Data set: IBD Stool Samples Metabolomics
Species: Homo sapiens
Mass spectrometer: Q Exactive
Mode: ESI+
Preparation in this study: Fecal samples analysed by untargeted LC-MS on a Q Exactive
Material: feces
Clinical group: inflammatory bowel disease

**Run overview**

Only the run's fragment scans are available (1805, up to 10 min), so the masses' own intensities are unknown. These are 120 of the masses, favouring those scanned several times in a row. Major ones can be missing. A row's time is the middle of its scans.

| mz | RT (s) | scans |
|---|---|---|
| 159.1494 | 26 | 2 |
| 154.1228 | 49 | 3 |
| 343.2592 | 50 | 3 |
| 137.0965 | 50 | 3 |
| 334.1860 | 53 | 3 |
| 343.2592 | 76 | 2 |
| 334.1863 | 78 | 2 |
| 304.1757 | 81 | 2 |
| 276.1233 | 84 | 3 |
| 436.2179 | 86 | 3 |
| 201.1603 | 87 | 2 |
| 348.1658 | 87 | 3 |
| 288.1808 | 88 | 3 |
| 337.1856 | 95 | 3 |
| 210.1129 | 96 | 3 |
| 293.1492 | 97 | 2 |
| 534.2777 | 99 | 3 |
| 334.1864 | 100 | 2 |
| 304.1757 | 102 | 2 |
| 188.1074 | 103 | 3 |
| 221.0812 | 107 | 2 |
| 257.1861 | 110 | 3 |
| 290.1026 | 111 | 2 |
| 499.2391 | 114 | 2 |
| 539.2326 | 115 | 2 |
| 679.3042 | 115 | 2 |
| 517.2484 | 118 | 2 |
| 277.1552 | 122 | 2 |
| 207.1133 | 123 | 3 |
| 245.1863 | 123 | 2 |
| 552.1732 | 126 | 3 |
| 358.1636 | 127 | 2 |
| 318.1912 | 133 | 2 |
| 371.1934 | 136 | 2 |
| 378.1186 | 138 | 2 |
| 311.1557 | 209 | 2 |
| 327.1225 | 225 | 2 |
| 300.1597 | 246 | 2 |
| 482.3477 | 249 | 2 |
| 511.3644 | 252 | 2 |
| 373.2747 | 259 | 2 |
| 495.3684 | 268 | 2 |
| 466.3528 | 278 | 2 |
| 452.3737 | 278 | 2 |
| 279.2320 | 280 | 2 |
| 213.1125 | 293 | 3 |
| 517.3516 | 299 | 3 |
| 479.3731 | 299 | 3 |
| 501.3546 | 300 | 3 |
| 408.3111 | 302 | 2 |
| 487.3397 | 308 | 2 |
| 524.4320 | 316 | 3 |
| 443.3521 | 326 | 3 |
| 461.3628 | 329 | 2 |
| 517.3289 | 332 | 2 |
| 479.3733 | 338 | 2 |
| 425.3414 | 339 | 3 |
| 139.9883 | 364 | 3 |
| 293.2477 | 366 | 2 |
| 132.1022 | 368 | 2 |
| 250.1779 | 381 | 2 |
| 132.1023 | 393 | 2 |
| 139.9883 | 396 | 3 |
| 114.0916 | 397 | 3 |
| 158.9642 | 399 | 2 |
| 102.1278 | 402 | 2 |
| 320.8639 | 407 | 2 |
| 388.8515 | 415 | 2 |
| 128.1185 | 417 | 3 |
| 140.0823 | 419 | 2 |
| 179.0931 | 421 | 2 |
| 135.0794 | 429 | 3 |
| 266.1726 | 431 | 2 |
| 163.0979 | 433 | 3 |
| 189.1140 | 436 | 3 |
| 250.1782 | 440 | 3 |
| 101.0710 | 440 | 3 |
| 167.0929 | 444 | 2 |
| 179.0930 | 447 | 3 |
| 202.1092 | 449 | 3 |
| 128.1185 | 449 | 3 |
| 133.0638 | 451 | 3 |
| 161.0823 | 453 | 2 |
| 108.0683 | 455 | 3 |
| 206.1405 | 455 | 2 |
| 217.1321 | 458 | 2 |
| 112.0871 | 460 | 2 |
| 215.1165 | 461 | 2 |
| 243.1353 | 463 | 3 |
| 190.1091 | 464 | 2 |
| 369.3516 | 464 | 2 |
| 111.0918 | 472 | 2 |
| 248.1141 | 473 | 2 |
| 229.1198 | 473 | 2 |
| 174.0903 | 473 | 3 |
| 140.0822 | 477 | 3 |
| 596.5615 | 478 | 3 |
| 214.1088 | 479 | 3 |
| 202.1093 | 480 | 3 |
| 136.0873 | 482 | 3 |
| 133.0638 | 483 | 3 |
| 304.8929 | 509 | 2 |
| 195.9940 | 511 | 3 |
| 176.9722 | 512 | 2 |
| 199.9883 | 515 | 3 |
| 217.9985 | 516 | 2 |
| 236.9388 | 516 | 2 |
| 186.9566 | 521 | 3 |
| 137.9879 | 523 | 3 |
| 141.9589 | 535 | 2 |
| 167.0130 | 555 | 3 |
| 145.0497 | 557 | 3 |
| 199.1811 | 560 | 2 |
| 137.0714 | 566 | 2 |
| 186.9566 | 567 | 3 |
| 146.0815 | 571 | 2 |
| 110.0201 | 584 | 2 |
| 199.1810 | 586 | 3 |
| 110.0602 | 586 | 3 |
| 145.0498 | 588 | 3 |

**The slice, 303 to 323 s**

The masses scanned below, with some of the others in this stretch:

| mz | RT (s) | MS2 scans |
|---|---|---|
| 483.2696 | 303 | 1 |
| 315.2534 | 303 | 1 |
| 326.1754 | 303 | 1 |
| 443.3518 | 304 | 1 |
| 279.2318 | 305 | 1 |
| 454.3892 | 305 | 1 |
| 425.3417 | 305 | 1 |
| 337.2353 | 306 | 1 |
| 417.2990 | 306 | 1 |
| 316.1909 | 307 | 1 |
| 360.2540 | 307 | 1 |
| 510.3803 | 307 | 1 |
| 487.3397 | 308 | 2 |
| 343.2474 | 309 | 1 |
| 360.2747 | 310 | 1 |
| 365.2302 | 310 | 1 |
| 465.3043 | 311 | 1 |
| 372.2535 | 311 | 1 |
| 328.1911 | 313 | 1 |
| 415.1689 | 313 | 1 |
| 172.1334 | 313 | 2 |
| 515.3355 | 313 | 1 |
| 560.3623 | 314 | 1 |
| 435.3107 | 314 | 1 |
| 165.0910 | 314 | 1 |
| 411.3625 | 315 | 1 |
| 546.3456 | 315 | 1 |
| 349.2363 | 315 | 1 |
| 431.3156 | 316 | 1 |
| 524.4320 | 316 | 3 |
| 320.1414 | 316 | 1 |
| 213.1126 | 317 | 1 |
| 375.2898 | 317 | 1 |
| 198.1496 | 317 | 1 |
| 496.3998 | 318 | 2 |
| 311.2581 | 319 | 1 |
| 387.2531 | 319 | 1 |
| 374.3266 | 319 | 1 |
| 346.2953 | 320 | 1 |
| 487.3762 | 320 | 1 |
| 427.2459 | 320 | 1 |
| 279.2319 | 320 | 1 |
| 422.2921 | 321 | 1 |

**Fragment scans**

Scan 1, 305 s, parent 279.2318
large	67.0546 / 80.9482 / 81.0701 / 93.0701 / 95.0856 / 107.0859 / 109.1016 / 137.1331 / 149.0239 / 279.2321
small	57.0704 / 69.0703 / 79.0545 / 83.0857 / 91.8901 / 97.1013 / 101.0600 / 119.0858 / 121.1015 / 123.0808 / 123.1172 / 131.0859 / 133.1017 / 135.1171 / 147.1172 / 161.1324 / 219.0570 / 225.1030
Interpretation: The ion is C18H31O2+. Confidence 1.00. Class: Fatty Acyls.
Assigned peaks:
m/z 57.0704 C4H9+
m/z 67.0546 C5H7+
m/z 69.0703 C5H9+
m/z 79.0545 C6H7+
m/z 81.0701 C6H9+
m/z 83.0857 C6H11+
m/z 93.0701 C7H9+
m/z 95.0856 C7H11+
m/z 97.1013 C7H13+
m/z 101.0600 C5H9O2+
m/z 107.0859 C8H11+
m/z 109.1016 C8H13+
m/z 119.0858 C9H11+
m/z 121.1015 C9H13+
m/z 123.0808 C8H11O+
m/z 123.1172 C9H15+
m/z 131.0859 C10H11+
m/z 133.1017 C10H13+
m/z 135.1171 C10H15+
m/z 137.1331 C10H17+
m/z 147.1172 C11H15+
m/z 161.1324 C12H17+
m/z 279.2321 precursor

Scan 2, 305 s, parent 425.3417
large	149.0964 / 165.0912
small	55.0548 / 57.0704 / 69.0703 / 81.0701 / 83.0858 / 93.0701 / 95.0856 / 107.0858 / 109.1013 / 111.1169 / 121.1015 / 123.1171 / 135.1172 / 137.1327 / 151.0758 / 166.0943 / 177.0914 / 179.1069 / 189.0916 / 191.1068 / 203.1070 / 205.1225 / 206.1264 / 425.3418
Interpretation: Tentatively alpha-Tocotrienol, CC(C)=CCCC(C)=CCCC(C)=CCCC1(C)CCc2c(C)c(O)c(C)c(C)c2O1 or a related isomer (C29H44O2, [M+H]+). Confidence 0.51. Class: Prenol lipids.
Assigned peaks:
m/z 57.0704 C4H9+
m/z 69.0703 C5H9+
m/z 81.0701 C6H9+
m/z 83.0858 C6H11+
m/z 95.0856 C7H11+
m/z 109.1013 C8H13+
m/z 123.1171 C9H15+
m/z 137.1327 C10H17+
m/z 149.0964 C10H13O+
m/z 151.0758 C9H11O2+
m/z 165.0912 C10H13O2+
m/z 177.0914 C11H13O2+
m/z 189.0916 C12H13O2+
m/z 191.1068 C12H15O2+
m/z 203.1070 C13H15O2+
m/z 205.1225 C13H17O2+
m/z 425.3418 precursor
Candidates, with the chance of each:
alpha-Tocotrienol, CC(C)=CCCC(C)=CCCC(C)=CCCC1(C)CCc2c(C)c(O)c(C)c(C)c2O1 as [M+H]+: 43%
CC(C)=CCCC(C)=CCCC(C)=CCCC(C)(O)CCc1c(C)c(O)c(C)c(C)c1O as [M+H-H2O]+: 8%
CC(C)=CCCC(C)=CCCC(C)=CCCC(C)(O)CCc1c(C)c(C)c(O)c(O)c1C as [M+H-H2O]+: 7%
CC(C)=CCCC(C)=CCCC(C)=CCCC(C)(O)CCc1c(C)c(C)c(C)c(O)c1O as [M+H-H2O]+: 5%
C=CC(=C(C)CCC=C(C)CCCC(C)C)C1(C)CCc2c(C)c(O)c(C)c(C)c2O1 as [M+H]+: 5%
not listed: 32%

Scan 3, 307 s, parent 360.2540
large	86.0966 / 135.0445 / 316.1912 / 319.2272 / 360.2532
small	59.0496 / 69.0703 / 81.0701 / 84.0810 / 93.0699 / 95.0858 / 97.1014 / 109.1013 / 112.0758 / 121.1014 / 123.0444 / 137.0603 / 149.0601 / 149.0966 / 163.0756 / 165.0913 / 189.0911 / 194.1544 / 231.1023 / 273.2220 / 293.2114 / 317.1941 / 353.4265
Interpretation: Tentative composition C22H34NO3+. Confidence 0.80.
Assigned peaks:
m/z 59.0496 C3H7O+
m/z 69.0703 C5H9+
m/z 81.0701 C6H9+
m/z 84.0810 C5H10N+
m/z 86.0966 C5H12N+
m/z 93.0699 C7H9+
m/z 95.0858 C7H11+
m/z 97.1014 C7H13+
m/z 109.1013 C8H13+
m/z 112.0758 C6H10NO+
m/z 121.1014 C9H13+
m/z 123.0444 C7H7O2+
m/z 135.0445 C8H7O2+
m/z 137.0603 C8H9O2+
m/z 149.0601 C9H9O2+
m/z 149.0966 C10H13O+
m/z 163.0756 C10H11O2+
m/z 165.0913 C10H13O2+
m/z 189.0911 C12H13O2+
m/z 194.1544 C12H20NO+
m/z 231.1023 C14H15O3+
m/z 273.2220 C19H29O+ (loss of C3H5NO2)
m/z 293.2114 C18H29O3+ (loss of C4H5N)
m/z 316.1912 C19H26NO3+ (loss of C3H8)
m/z 319.2272 C20H31O3+ (loss of C2H3N)
m/z 360.2532 precursor

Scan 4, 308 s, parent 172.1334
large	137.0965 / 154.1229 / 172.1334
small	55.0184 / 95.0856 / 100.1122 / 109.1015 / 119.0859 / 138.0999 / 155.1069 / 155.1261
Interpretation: C9H17NO2, seen as [M+H]+. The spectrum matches gabapentin, C1CCC(CN)(CC(=O)O)CC1 (MSI level 2). Belongs to Carboxylic acids and derivatives.
Assigned peaks:
m/z 55.0184 C3H3O+
m/z 95.0856 C7H11+ (loss of C2H7NO2)
m/z 109.1015 C8H13+ (loss of CH5NO2)
m/z 119.0859 C9H11+ (loss of 2 H2O + NH3)
m/z 137.0965 C9H13O+ (loss of H2O + NH3)
m/z 154.1229 C9H16NO+ (loss of H2O)
m/z 155.1069 C9H15O2+ (loss of NH3)
m/z 172.1334 precursor

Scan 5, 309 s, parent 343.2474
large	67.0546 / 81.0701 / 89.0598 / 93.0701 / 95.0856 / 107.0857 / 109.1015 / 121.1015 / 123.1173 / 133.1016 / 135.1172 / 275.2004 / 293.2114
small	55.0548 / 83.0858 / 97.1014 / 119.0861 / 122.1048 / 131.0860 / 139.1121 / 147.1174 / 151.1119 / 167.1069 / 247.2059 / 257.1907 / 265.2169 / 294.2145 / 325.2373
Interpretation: C19H35O5+; most likely C19H34O5 as [M+H]+. No structure assigned. Confidence 0.88.
Assigned peaks:
m/z 55.0548 C4H7+
m/z 67.0546 C5H7+
m/z 81.0701 C6H9+
m/z 83.0858 C6H11+
m/z 93.0701 C7H9+
m/z 95.0856 C7H11+
m/z 97.1014 C7H13+
m/z 107.0857 C8H11+
m/z 109.1015 C8H13+
m/z 119.0861 C9H11+
m/z 121.1015 C9H13+
m/z 123.1173 C9H15+
m/z 131.0860 C10H11+
m/z 133.1016 C10H13+
m/z 135.1172 C10H15+
m/z 139.1121 C9H15O+
m/z 147.1174 C11H15+
m/z 151.1119 C10H15O+
m/z 167.1069 C10H15O2+
m/z 247.2059 C17H27O+
m/z 257.1907 C18H25O+
m/z 265.2169 C17H29O2+ (loss of C2H6O3)
m/z 275.2004 C18H27O2+
m/z 293.2114 C18H29O3+
m/z 325.2373 C19H33O4+ (loss of H2O)
Candidates for C19H34O5 [M+H]+, with the chance of each:
13-Hydroxy-9-methoxy-10-oxo-11-octadecenoic acid, CCCCCC(O)C=CC(=O)C(CCCCCCCC(=O)O)OC: 9%
not listed: 91%

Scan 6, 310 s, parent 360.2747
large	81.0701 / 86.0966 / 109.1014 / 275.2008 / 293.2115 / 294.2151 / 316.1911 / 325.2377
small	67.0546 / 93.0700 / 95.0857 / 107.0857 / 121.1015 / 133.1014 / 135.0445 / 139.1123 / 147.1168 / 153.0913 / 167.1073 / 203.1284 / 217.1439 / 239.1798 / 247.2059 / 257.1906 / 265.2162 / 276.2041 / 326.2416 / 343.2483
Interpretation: Comes out with scan 5, and the two masses fit one molecule, C19H34O5, as [M+H]+ there and [M+NH4]+ here. The ion is then C19H38NO5+.
Assigned peaks:
m/z 67.0546 C5H7+
m/z 81.0701 C6H9+
m/z 93.0700 C7H9+
m/z 95.0857 C7H11+
m/z 107.0857 C8H11+
m/z 109.1014 C8H13+
m/z 121.1015 C9H13+
m/z 133.1014 C10H13+
m/z 135.0445 C8H7O2+
m/z 139.1123 C9H15O+
m/z 147.1168 C11H15+
m/z 153.0913 C9H13O2+
m/z 167.1073 C10H15O2+
m/z 203.1284 C10H19O4+
m/z 217.1439 C11H21O4+
m/z 247.2059 C17H27O+
m/z 257.1906 C18H25O+
m/z 265.2162 C17H29O2+
m/z 275.2008 C18H27O2+
m/z 293.2115 C18H29O3+
m/z 325.2377 C19H33O4+ (loss of H2O + NH3)
m/z 343.2483 C19H35O5+ (loss of NH3)

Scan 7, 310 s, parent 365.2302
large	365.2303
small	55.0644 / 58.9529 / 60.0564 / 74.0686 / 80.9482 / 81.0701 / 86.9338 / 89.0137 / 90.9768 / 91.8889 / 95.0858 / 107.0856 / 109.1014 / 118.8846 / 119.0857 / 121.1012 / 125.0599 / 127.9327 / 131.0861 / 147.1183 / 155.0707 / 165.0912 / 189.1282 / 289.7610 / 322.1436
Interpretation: Appears at about the same time as scan 5, and together they fit one molecule, C19H34O5, as [M+H]+ there and [M+Na]+ here. So this ion is probably C19H34NaO5+.
Assigned peaks:
m/z 81.0701 C6H9+
m/z 95.0858 C7H11+
m/z 107.0856 C8H11+
m/z 109.1014 C8H13+
m/z 119.0857 C9H11+
m/z 121.1012 C9H13+
m/z 125.0599 C7H9O2+
m/z 131.0861 C10H11+
m/z 155.0707 C8H11O3+
m/z 165.0912 C10H13O2+
m/z 189.1282 C13H17O+
m/z 365.2303 precursor

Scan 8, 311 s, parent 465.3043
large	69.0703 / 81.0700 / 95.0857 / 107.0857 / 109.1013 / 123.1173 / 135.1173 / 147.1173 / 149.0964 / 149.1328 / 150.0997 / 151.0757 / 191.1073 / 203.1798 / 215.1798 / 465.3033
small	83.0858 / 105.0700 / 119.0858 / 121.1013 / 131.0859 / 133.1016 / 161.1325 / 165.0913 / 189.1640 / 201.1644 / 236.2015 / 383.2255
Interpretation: C27H45O4S+; most likely C27H48O6S as [M+H-2H2O]+. No structure assigned. Confidence 0.78. Class: Steroids and steroid derivatives. A better scan would help confirm this.
Assigned peaks:
m/z 69.0703 C5H9+
m/z 81.0700 C6H9+
m/z 83.0858 C6H11+
m/z 95.0857 C7H11+
m/z 105.0700 C8H9+
m/z 107.0857 C8H11+
m/z 109.1013 C8H13+
m/z 119.0858 C9H11+
m/z 121.1013 C9H13+
m/z 123.1173 C9H15+
m/z 131.0859 C10H11+
m/z 133.1016 C10H13+
m/z 135.1173 C10H15+
m/z 147.1173 C11H15+
m/z 149.0964 C10H13O+
m/z 149.1328 C11H17+
m/z 151.0757 C9H11O2+
m/z 161.1325 C12H17+
m/z 165.0913 C10H13O2+
m/z 189.1640 C14H21+
m/z 191.1073 C12H15O2+
m/z 201.1644 C15H21+
m/z 203.1798 C15H23+
m/z 215.1798 C16H23+
m/z 383.2255 C21H35O4S+ (loss of C6H10)
m/z 465.3033 precursor
Candidates, with the chance of each:
CC(CCCC(C)C1CCC2C3C(O)CC4CC(O)CCC4(C)C3CCC12C)COS(=O)(=O)O as [M+H-2H2O]+ (in silico): 8%
CC(C)=CCCC(C)C1CCC2C3CC=C4CC(OS(=O)(=O)O)CCC4(C)C3CCC12C as [M+H]+: 6%
CC(C)C(CCC(C)C1CCC2C3C(O)CC4CC(O)CCC4(C)C3CCC12C)OS(=O)(=O)O as [M+H-2H2O]+: 4%
not listed: 82%

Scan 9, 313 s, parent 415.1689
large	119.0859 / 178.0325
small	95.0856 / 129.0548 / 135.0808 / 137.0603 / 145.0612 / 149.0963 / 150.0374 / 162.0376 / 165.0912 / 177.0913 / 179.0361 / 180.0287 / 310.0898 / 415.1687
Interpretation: Diltiazem, COc1ccc(C2Sc3ccccc3N(CCN(C)C)C(=O)C2OC(C)=O)cc1 or a close isomer (C22H26N2O4S, [M+H]+). Confidence 0.94. Class: Benzothiazepines.
Assigned peaks:
m/z 95.0856 C7H11+
m/z 119.0859 C9H11+
m/z 135.0808 C9H11O+
m/z 137.0603 C8H9O2+
m/z 149.0963 C10H13O+
m/z 150.0374 C8H8NS+
m/z 162.0376 C9H8NS+
m/z 165.0912 C10H13O2+
m/z 177.0913 C11H13O2+
m/z 178.0325 C9H8NOS+
m/z 310.0898 C18H16NO2S+
m/z 415.1687 precursor
Candidates for C22H26N2O4S [M+H]+, with the chance of each:
Diltiazem, COc1ccc(C2Sc3ccccc3N(CCN(C)C)C(=O)C2OC(C)=O)cc1: 48%
not listed: 52%

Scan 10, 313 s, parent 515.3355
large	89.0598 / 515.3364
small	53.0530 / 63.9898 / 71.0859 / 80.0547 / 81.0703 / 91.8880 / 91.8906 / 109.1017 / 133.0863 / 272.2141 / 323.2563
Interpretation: Small ions: 133.0863 C6H13O3+, 109.1017 C8H13+, 89.0598 C4H9O2+, 81.0703 C6H9+, 71.0859 C5H11+. Often a marker: 133.0863 (polyethylene glycol unit), 89.0598 (polyethylene glycol unit); isomers are possible.

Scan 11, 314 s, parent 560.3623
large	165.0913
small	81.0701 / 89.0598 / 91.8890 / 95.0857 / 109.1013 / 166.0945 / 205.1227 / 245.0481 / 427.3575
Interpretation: C29H54NO7S+; most likely C29H50O7S as [M+NH4]+. No structure assigned. Confidence 0.95. Class: Prenol lipids.
Assigned peaks:
m/z 81.0701 C6H9+
m/z 95.0857 C7H11+
m/z 109.1013 C8H13+
m/z 165.0913 C10H13O2+
m/z 205.1227 C13H17O2+
m/z 245.0481 C10H13O5S+

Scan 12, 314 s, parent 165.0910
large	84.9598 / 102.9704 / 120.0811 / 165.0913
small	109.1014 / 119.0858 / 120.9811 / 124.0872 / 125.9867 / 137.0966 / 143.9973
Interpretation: Neutral losses: CO to 137.0966. Small ions: 137.0966 C9H13O+, 124.0872 C6H10N3+, 120.0811 C8H10N+. Often a marker: 120.0811 (phenylalanine immonium); isomers are possible.

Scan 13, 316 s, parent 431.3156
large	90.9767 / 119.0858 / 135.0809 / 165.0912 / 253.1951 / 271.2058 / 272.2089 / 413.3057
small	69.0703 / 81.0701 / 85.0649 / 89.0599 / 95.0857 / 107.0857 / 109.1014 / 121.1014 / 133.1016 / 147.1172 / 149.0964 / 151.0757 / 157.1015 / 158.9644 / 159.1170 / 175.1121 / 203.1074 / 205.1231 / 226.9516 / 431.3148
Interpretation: The ion is C27H43O4+. Confidence 0.97.
Assigned peaks:
m/z 69.0703 C5H9+
m/z 81.0701 C6H9+
m/z 85.0649 C5H9O+
m/z 95.0857 C7H11+
m/z 107.0857 C8H11+
m/z 109.1014 C8H13+
m/z 119.0858 C9H11+
m/z 121.1014 C9H13+
m/z 133.1016 C10H13+
m/z 135.0809 C9H11O+
m/z 147.1172 C11H15+
m/z 149.0964 C10H13O+
m/z 151.0757 C9H11O2+
m/z 157.1015 C12H13+
m/z 159.1170 C12H15+
m/z 165.0912 C10H13O2+
m/z 175.1121 C12H15O+
m/z 203.1074 C13H15O2+
m/z 205.1231 C13H17O2+
m/z 253.1951 C19H25+
m/z 271.2058 C19H27O+
m/z 413.3057 C27H41O3+ (loss of H2O)
m/z 431.3148 precursor

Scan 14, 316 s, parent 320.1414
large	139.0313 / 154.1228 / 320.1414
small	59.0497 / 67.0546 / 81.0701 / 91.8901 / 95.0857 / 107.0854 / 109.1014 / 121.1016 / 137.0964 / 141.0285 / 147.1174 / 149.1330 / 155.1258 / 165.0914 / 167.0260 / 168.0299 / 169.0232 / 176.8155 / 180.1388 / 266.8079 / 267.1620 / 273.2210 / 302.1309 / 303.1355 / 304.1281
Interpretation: C18H23ClNO2+; most likely C18H22ClNO2 as [M+H]+. No structure assigned. Confidence 0.93.
Assigned peaks:
m/z 59.0497 C3H7O+
m/z 67.0546 C5H7+
m/z 81.0701 C6H9+
m/z 95.0857 C7H11+
m/z 107.0854 C8H11+
m/z 109.1014 C8H13+
m/z 121.1016 C9H13+
m/z 137.0964 C9H13O+
m/z 139.0313 C8H8Cl+
m/z 147.1174 C11H15+
m/z 149.1330 C11H17+
m/z 154.1228 C9H16NO+
m/z 165.0914 C10H13O2+
m/z 167.0260 C9H8ClO+
m/z 180.1388 C11H18NO+
m/z 267.1620 C18H21NO+•
m/z 302.1309 C18H21ClNO+ (loss of H2O)
m/z 320.1414 precursor
Candidates for C18H22ClNO2 [M+H]+, with the chance of each:
CC(C(=O)c1ccc(Cl)cc1)N1CC2(CCCCC2)CC1=O (in silico): 10%
not listed: 90%

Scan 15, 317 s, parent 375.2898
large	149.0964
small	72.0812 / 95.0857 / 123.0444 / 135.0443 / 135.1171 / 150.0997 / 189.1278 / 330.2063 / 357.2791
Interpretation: The ion is C24H39O3+. Confidence 1.00.
Assigned peaks:
m/z 123.0444 C7H7O2+
m/z 135.0443 C8H7O2+
m/z 149.0964 C10H13O+
m/z 189.1278 C13H17O+
m/z 357.2791 C24H37O2+ (loss of H2O)

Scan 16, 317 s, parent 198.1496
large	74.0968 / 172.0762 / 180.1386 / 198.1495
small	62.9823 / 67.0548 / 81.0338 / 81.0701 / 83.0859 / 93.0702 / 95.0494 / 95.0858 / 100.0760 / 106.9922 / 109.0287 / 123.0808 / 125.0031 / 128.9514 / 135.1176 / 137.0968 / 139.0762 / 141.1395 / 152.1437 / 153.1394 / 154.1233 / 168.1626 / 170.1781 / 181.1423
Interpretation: Tentative composition C11H20NO2+. Confidence 0.59.
Assigned peaks:
m/z 67.0548 C5H7+
m/z 74.0968 C4H12N+
m/z 81.0338 C5H5O+
m/z 81.0701 C6H9+
m/z 83.0859 C6H11+
m/z 93.0702 C7H9+
m/z 95.0494 C6H7O+
m/z 95.0858 C7H11+
m/z 100.0760 C5H10NO+ (loss of C6H10O)
m/z 123.0808 C8H11O+ (loss of C3H9NO)
m/z 135.1176 C10H15+ (loss of CH5NO2)
m/z 137.0968 C9H13O+ (loss of C2H7NO)
m/z 139.0762 C8H11O2+ (loss of C3H9N)
m/z 152.1437 C10H18N+ (loss of CH2O2)
m/z 154.1233 C9H16NO+ (loss of C2H4O)
m/z 180.1386 C11H18NO+ (loss of H2O)
m/z 198.1495 precursor

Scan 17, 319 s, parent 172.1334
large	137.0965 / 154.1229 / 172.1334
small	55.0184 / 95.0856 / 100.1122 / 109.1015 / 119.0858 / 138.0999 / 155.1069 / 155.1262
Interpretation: Level 2: gabapentin | C9H17NO2 | [M+H]+ | NCC1(CC(=O)O)CCCCC1. Class: Carboxylic acids and derivatives.
Assigned peaks:
m/z 55.0184 C3H3O+
m/z 95.0856 C7H11+ (loss of C2H7NO2)
m/z 109.1015 C8H13+ (loss of CH5NO2)
m/z 119.0858 C9H11+ (loss of 2 H2O + NH3)
m/z 137.0965 C9H13O+ (loss of H2O + NH3)
m/z 154.1229 C9H16NO+ (loss of H2O)
m/z 155.1069 C9H15O2+ (loss of NH3)
m/z 172.1334 precursor

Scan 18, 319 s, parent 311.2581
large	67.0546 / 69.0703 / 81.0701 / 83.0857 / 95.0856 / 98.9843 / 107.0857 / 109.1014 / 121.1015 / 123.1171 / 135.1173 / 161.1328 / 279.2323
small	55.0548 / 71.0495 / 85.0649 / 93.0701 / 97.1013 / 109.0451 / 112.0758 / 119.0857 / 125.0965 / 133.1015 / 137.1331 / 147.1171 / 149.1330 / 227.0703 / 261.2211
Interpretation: The ion is C19H35O3+. Confidence 1.00. Class: Fatty Acyls.
Assigned peaks:
m/z 55.0548 C4H7+
m/z 67.0546 C5H7+
m/z 69.0703 C5H9+
m/z 71.0495 C4H7O+
m/z 81.0701 C6H9+
m/z 83.0857 C6H11+
m/z 85.0649 C5H9O+
m/z 93.0701 C7H9+
m/z 95.0856 C7H11+
m/z 97.1013 C7H13+
m/z 107.0857 C8H11+
m/z 109.1014 C8H13+
m/z 119.0857 C9H11+
m/z 121.1015 C9H13+
m/z 123.1171 C9H15+
m/z 125.0965 C8H13O+
m/z 133.1015 C10H13+
m/z 135.1173 C10H15+
m/z 137.1331 C10H17+
m/z 147.1171 C11H15+
m/z 149.1330 C11H17+
m/z 161.1328 C12H17+
m/z 261.2211 C18H29O+
m/z 279.2323 C18H31O2+ (loss of CH4O)

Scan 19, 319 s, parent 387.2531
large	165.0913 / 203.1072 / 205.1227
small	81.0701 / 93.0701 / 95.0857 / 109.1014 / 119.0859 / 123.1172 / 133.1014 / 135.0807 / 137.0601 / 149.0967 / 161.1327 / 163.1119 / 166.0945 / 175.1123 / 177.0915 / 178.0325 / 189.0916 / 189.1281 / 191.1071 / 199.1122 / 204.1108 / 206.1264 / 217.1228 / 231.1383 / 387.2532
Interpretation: The ion is C24H35O4+. Confidence 1.00. Class: Prenol lipids.
Assigned peaks:
m/z 81.0701 C6H9+
m/z 93.0701 C7H9+
m/z 95.0857 C7H11+
m/z 109.1014 C8H13+
m/z 119.0859 C9H11+
m/z 123.1172 C9H15+
m/z 133.1014 C10H13+
m/z 135.0807 C9H11O+
m/z 137.0601 C8H9O2+
m/z 149.0967 C10H13O+
m/z 161.1327 C12H17+
m/z 163.1119 C11H15O+
m/z 165.0913 C10H13O2+
m/z 175.1123 C12H15O+
m/z 177.0915 C11H13O2+
m/z 189.0916 C12H13O2+
m/z 189.1281 C13H17O+
m/z 191.1071 C12H15O2+
m/z 199.1122 C14H15O+
m/z 203.1072 C13H15O2+
m/z 205.1227 C13H17O2+
m/z 217.1228 C14H17O2+
m/z 231.1383 C15H19O2+
m/z 387.2532 precursor

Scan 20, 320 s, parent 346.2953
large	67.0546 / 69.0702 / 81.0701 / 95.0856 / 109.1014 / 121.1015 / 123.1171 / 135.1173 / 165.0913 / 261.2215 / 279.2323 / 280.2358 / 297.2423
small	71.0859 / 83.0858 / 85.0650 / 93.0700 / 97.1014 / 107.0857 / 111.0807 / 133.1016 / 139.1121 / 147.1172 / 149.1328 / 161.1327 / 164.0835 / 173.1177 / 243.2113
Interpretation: C19H40NO4+; most likely C19H36O4 as [M+NH4]+. No structure assigned. Confidence 0.92.
Assigned peaks:
m/z 67.0546 C5H7+
m/z 69.0702 C5H9+
m/z 71.0859 C5H11+
m/z 81.0701 C6H9+
m/z 83.0858 C6H11+
m/z 85.0650 C5H9O+
m/z 93.0700 C7H9+
m/z 95.0856 C7H11+
m/z 97.1014 C7H13+
m/z 107.0857 C8H11+
m/z 109.1014 C8H13+
m/z 111.0807 C7H11O+
m/z 121.1015 C9H13+
m/z 123.1171 C9H15+
m/z 133.1016 C10H13+
m/z 135.1173 C10H15+
m/z 139.1121 C9H15O+
m/z 147.1172 C11H15+
m/z 149.1328 C11H17+
m/z 161.1327 C12H17+
m/z 165.0913 C10H13O2+
m/z 173.1177 C9H17O3+
m/z 243.2113 C18H27+
m/z 261.2215 C18H29O+
m/z 279.2323 C18H31O2+
m/z 297.2423 C18H33O3+

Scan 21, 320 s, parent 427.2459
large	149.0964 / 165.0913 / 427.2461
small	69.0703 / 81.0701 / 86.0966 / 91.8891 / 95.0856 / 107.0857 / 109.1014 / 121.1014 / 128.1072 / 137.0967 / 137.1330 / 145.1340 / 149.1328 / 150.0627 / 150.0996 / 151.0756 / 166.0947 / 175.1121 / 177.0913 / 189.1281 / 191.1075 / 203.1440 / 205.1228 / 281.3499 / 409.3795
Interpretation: Likely lovastatin, CCC(C)C(=O)OC1CC(C)C=C2C=CC(C)C(CCC3CC(O)CC(=O)O3)C21 or a close isomer (C24H36O5, [M+Na]+). Confidence 0.86. Class: Lactones. A better scan would help confirm this.
Assigned peaks:
m/z 69.0703 C5H9+
m/z 81.0701 C6H9+
m/z 95.0856 C7H11+
m/z 107.0857 C8H11+
m/z 109.1014 C8H13+
m/z 121.1014 C9H13+
m/z 149.0964 C10H13O+
m/z 149.1328 C11H17+
m/z 151.0756 C9H11O2+
m/z 165.0913 C10H13O2+
m/z 175.1121 C12H15O+
m/z 177.0913 C11H13O2+
m/z 189.1281 C13H17O+
m/z 191.1075 C12H15O2+
m/z 203.1440 C14H19O+
m/z 205.1228 C13H17O2+
m/z 427.2461 precursor
Candidates for C24H36O5 [M+Na]+, with the chance of each:
lovastatin, CCC(C)C(=O)OC1CC(C)C=C2C=CC(C)C(CCC3CC(O)CC(=O)O3)C21: 40%
CCC(C)C(=O)OC1CCC=C2C=CC(C)C(CCC3CC(O)CC(=O)O3)C21C: 7%
CCC(C)C(=O)OC1CCC2CC23C=CC(C)C(CCC2CC(O)CC(=O)O2)C13: 6%
CC(C)CC(=O)OC1CC(C)C=C2C=CC(C)C(CCC3CC(O)CC(=O)O3)C21: 4%
not listed: 43%

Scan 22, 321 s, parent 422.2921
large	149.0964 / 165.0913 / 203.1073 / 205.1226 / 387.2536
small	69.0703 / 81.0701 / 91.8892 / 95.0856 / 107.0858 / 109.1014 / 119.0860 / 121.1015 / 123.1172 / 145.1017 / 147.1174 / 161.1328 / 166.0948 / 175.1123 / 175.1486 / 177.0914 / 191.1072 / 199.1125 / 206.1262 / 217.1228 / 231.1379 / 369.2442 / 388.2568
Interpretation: Elutes with scan 21, and together they fit one molecule, C24H36O5, as [M+Na]+ there and [M+NH4]+ here. The ion is then C24H40NO5+.
Assigned peaks:
m/z 69.0703 C5H9+
m/z 81.0701 C6H9+
m/z 95.0856 C7H11+
m/z 107.0858 C8H11+
m/z 109.1014 C8H13+
m/z 119.0860 C9H11+
m/z 121.1015 C9H13+
m/z 123.1172 C9H15+
m/z 145.1017 C11H13+
m/z 147.1174 C11H15+
m/z 149.0964 C10H13O+
m/z 161.1328 C12H17+
m/z 165.0913 C10H13O2+
m/z 175.1123 C12H15O+
m/z 175.1486 C13H19+
m/z 177.0914 C11H13O2+
m/z 191.1072 C12H15O2+
m/z 199.1125 C14H15O+
m/z 203.1073 C13H15O2+
m/z 205.1226 C13H17O2+
m/z 217.1228 C14H17O2+
m/z 231.1379 C15H19O2+
m/z 369.2442 C24H33O3+ (loss of 2 H2O + NH3)
m/z 387.2536 C24H35O4+ (loss of H2O + NH3)

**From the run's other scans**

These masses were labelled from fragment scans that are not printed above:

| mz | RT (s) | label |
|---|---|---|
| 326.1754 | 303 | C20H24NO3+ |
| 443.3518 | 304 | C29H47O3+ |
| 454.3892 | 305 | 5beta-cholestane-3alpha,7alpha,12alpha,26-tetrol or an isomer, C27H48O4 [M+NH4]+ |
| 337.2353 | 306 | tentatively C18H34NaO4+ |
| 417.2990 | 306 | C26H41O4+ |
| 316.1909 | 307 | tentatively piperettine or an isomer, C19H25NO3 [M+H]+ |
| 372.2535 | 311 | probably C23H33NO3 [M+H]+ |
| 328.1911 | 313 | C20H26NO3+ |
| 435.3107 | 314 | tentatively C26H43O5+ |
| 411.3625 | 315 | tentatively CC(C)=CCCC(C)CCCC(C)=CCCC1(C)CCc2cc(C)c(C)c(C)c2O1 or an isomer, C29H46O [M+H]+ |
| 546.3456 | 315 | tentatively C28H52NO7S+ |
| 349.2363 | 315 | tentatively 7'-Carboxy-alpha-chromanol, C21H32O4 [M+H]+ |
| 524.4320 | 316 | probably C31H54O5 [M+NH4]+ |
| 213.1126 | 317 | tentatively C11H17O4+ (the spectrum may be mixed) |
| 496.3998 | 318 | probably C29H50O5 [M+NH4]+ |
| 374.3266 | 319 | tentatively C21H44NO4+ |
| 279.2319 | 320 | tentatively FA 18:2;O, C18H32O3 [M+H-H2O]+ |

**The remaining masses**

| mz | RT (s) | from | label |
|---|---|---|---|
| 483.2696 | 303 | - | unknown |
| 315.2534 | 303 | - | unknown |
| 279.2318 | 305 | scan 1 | C18H31O2+ |
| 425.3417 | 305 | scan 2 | tentatively alpha-Tocotrienol or an isomer, C29H44O2 [M+H]+ |
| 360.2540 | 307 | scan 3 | tentatively C22H34NO3+ |
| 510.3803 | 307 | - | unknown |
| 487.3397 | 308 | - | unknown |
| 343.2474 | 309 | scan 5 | probably C19H34O5 [M+H]+ |
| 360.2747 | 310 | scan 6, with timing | probably [M+NH4]+ of the molecule that gives 343.2474 (C19H34O5) |
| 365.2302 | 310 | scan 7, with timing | probably [M+Na]+ of the molecule that gives 343.2474 (C19H34O5) |
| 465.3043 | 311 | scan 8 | probably C27H48O6S [M+H-2H2O]+ |
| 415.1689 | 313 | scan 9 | Diltiazem or an isomer, C22H26N2O4S [M+H]+ |
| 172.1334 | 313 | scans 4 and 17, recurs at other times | putatively gabapentin, C9H17NO2 [M+H]+ (perhaps background, or a peak's tail) |
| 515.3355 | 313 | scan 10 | unknown |
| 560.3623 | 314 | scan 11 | probably C29H50O7S [M+NH4]+ |
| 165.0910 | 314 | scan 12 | unknown |
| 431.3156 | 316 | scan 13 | C27H43O4+ |
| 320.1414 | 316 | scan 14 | probably C18H22ClNO2 [M+H]+ |
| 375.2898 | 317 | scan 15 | C24H39O3+ |
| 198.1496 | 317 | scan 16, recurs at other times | tentatively C11H20NO2+ (perhaps background, or a peak's tail) |
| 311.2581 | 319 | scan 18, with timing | probably [M+H-H2O]+ of the molecule that gives 346.2953 (C19H36O4) |
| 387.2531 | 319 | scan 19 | C24H35O4+ |
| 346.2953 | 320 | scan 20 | probably C19H36O4 [M+NH4]+ |
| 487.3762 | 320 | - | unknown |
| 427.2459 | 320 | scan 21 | likely lovastatin or an isomer, C24H36O5 [M+Na]+ |
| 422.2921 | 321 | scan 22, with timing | probably [M+NH4]+ of the molecule that gives 427.2459 (likely lovastatin or an isomer) |

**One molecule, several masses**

- At 309 s, 3 masses probably come from one molecule, C19H34O5: 343.2474 [M+H]+, 365.2302 [M+Na]+ and 360.2747 [M+NH4]+.
- At 320 s, 2 masses probably come from one molecule, C19H36O4: 346.2953 [M+NH4]+ and 311.2581 [M+H-H2O]+.
- At 320 s, 2 masses probably come from one molecule, likely lovastatin or an isomer (C24H36O5): 427.2459 [M+Na]+ and 422.2921 [M+NH4]+.